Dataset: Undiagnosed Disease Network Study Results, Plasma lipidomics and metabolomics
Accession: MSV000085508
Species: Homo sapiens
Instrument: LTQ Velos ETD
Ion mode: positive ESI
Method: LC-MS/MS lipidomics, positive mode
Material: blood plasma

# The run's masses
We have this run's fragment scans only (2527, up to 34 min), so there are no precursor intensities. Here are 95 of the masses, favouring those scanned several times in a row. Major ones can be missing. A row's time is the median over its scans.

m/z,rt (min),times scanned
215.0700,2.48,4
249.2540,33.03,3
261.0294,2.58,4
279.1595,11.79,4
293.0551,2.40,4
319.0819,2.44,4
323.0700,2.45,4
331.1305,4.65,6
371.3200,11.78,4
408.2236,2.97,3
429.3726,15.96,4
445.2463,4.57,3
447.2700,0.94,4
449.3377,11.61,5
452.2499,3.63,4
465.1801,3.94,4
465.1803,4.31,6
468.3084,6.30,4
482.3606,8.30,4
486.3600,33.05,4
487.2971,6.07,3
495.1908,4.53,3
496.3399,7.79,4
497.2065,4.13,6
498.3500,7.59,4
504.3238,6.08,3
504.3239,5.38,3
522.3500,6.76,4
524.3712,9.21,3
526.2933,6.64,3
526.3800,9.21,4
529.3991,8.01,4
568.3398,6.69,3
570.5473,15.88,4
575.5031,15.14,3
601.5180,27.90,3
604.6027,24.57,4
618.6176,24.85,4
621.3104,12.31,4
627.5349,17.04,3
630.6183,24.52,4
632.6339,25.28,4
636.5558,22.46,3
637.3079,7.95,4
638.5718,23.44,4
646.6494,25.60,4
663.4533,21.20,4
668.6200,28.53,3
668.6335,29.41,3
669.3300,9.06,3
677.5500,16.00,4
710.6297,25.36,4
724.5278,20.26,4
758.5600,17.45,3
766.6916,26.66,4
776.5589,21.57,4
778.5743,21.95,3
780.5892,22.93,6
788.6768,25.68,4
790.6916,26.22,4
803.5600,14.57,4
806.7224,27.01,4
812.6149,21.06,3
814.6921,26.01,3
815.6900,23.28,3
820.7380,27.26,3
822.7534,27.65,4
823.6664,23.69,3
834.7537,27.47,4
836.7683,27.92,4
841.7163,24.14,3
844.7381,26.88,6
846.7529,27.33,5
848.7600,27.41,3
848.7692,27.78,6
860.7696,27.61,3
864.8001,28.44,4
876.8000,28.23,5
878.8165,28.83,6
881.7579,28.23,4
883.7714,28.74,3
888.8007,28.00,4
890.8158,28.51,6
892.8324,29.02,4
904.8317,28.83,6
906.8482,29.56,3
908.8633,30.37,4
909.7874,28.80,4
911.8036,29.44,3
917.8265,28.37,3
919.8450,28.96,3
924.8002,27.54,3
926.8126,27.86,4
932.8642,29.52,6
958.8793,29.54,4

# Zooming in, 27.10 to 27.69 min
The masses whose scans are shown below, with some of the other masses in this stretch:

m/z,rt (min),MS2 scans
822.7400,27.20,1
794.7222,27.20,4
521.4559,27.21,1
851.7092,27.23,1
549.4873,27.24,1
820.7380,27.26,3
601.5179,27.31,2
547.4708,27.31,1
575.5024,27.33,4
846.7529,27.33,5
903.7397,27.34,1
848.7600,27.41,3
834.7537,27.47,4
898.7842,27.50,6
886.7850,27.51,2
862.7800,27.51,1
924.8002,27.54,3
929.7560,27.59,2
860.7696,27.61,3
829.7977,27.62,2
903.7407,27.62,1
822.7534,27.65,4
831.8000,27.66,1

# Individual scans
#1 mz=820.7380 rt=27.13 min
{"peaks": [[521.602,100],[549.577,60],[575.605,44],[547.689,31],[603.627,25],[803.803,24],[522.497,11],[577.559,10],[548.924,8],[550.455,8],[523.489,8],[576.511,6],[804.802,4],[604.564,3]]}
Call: Ion formula probably C51H98NO6+.

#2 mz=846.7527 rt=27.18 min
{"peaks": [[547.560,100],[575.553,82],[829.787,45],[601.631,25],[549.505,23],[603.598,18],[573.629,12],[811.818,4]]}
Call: The ion is C53H100NO6+. This scan alone may not settle the call.

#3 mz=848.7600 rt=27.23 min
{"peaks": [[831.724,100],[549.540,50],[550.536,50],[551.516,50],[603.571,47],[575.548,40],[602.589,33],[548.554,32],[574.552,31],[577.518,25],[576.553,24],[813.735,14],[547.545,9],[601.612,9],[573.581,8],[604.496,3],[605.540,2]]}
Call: Ion formula probably C53H100NO6+. What was isolated is the M+2 isotope of that ion.

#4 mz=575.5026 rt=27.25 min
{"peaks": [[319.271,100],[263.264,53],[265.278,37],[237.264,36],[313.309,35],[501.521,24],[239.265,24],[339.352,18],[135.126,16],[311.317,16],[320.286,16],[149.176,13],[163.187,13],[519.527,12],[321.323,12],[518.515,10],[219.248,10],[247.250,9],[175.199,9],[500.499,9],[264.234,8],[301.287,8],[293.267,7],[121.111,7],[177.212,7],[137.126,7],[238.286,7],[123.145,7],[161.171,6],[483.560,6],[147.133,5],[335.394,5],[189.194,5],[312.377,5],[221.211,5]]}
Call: Ion formula probably C37H67O4+.

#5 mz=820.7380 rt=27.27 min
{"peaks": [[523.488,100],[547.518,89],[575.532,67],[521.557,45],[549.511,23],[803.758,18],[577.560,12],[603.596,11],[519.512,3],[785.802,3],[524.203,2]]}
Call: Ion formula probably C51H98NO6+.

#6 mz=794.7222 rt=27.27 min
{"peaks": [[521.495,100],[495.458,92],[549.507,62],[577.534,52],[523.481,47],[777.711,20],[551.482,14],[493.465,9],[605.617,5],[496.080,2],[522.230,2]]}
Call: Ion formula probably C49H96NO6+.

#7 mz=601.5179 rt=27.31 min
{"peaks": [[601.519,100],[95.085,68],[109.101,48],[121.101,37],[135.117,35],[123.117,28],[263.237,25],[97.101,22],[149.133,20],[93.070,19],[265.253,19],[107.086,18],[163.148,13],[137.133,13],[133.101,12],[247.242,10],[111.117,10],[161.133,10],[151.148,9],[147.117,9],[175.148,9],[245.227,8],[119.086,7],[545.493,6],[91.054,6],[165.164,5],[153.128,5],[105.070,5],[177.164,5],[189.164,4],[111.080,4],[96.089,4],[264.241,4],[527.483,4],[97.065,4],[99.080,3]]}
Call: Ion formula probably C39H69O4+.
Peak assignments:
m/z 91.054 C7H7+
m/z 93.070 C7H9+
m/z 95.085 C7H11+
m/z 97.065 C6H9O+
m/z 97.101 C7H13+
m/z 99.080 C6H11O+
m/z 105.070 C8H9+
m/z 107.086 C8H11+
m/z 109.101 C8H13+
m/z 111.080 C7H11O+
m/z 111.117 C8H15+
m/z 119.086 C9H11+
m/z 121.101 C9H13+
m/z 123.117 C9H15+
m/z 133.101 C10H13+
m/z 135.117 C10H15+
m/z 137.133 C10H17+
m/z 147.117 C11H15+
m/z 149.133 C11H17+
m/z 151.148 C11H19+
m/z 153.128 C10H17O+
m/z 161.133 C12H17+
m/z 163.148 C12H19+
m/z 165.164 C12H21+
m/z 175.148 C13H19+
m/z 177.164 C13H21+
m/z 189.164 C14H21+
m/z 245.227 C18H29+
m/z 247.242 C18H31+
m/z 263.237 C18H31O+
m/z 265.253 C18H33O+
m/z 527.483 C36H63O2+ loss of C3H6O2
m/z 545.493 C36H65O3+ loss of C3H4O
m/z 601.519 C39H69O4+ precursor

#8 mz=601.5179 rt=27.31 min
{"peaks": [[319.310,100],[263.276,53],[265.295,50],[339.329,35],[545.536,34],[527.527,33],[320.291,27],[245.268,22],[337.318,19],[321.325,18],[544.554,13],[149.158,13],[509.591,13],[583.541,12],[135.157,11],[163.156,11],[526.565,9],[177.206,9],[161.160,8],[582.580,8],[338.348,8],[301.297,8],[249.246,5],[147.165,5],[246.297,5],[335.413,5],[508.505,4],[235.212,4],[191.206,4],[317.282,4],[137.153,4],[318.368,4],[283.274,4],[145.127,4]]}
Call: Ion formula probably C39H69O4+.

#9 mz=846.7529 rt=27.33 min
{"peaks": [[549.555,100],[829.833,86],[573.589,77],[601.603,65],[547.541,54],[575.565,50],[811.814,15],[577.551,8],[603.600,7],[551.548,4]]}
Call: The ion is C53H100NO6+. This scan alone may not settle the call.

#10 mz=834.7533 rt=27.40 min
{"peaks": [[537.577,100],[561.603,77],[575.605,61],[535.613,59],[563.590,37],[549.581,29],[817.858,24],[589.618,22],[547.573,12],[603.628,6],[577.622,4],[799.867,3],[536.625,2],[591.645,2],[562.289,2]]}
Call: The ion is C52H100NO6+. This scan alone may not settle the call.

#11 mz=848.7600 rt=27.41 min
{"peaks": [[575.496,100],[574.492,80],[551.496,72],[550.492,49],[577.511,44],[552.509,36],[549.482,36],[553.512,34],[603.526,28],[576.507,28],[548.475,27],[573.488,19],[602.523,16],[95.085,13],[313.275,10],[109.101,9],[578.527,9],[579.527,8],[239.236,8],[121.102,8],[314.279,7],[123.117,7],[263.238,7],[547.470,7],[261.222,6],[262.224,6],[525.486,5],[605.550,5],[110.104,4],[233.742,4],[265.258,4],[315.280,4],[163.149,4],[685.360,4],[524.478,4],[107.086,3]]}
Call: The ion is C53H100NO6+. What was isolated is the M+2 isotope of that ion.

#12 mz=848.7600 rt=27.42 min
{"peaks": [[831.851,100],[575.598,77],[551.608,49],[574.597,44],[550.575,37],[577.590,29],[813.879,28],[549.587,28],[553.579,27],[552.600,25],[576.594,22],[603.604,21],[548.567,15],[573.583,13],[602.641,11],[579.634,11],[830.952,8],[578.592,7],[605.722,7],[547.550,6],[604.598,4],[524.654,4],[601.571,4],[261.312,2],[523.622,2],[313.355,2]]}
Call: The ion is C53H100NO6+. What was isolated is the M+2 isotope of that ion.

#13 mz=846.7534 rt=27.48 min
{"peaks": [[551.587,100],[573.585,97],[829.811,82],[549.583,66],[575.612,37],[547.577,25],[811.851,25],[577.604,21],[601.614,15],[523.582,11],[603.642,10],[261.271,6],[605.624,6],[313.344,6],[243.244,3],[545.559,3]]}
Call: The ion is C53H100NO6+. This scan alone may not settle the call.

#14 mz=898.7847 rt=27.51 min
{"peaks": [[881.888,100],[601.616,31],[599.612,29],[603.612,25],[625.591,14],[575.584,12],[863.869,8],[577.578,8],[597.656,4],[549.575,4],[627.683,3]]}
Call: The ion is C57H104NO6+. This scan alone may not settle the call.

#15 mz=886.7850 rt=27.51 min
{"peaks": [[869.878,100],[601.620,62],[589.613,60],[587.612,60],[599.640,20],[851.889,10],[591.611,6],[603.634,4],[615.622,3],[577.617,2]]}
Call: Ion formula probably C56H104NO6+.

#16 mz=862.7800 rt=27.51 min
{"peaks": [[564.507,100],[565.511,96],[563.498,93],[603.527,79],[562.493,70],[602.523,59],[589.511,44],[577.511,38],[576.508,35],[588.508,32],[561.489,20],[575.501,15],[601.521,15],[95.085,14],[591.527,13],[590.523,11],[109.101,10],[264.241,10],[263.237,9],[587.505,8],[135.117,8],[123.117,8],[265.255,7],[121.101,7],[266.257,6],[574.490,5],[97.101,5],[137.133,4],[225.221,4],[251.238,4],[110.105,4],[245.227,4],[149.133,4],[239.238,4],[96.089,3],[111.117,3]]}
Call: Ion formula probably C54H102NO6+. What was isolated is the M+2 isotope of that ion.

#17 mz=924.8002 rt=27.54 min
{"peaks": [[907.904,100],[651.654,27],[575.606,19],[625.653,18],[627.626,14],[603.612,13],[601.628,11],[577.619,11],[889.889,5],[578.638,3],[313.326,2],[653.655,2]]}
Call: The ion is C59H106NO6+. This scan alone may not settle the call.

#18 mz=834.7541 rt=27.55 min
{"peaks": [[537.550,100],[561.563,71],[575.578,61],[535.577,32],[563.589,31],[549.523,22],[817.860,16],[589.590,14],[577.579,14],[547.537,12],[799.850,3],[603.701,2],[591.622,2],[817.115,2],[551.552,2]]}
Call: Ion formula probably C52H100NO6+.
Peak assignments:
m/z 549.523 C36H69O3+
m/z 561.563 C38H73O2+
m/z 575.578 C39H75O2+

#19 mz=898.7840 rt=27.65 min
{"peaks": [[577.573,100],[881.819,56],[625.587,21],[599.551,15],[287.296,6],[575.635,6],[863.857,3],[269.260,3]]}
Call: Ion formula probably C57H104NO6+.
Peak assignments:
m/z 287.296 C18H39O2+
m/z 577.573 C42H73+

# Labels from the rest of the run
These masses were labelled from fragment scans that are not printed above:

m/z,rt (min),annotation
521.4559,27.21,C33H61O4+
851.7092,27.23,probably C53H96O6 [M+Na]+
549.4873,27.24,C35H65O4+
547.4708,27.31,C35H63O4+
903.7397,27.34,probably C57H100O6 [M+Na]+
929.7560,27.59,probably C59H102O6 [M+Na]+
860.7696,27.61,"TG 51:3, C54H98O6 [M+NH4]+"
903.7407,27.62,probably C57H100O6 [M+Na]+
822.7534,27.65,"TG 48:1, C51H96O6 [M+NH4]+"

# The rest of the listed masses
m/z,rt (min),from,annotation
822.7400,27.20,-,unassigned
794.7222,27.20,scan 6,tentatively C49H96NO6+
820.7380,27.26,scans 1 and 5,tentatively C51H98NO6+
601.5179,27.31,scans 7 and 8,tentatively C39H69O4+
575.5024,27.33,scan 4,tentatively C37H67O4+
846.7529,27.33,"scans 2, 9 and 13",probably C53H100NO6+
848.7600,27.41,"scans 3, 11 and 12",perhaps an isotope peak of C53H100NO6+
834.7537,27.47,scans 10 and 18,probably C52H100NO6+
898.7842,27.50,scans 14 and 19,probably C57H104NO6+
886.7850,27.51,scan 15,tentatively C56H104NO6+
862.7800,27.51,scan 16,perhaps an isotope peak of C54H102NO6+
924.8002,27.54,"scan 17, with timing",probably [M+NH4]+ of the molecule that gives 929.7560 (C59H102O6)
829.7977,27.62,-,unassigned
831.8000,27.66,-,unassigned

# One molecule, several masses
- At 27.59 min, 2 masses probably come from one molecule, C59H102O6: 929.7560 [M+Na]+ and 924.8002 [M+NH4]+.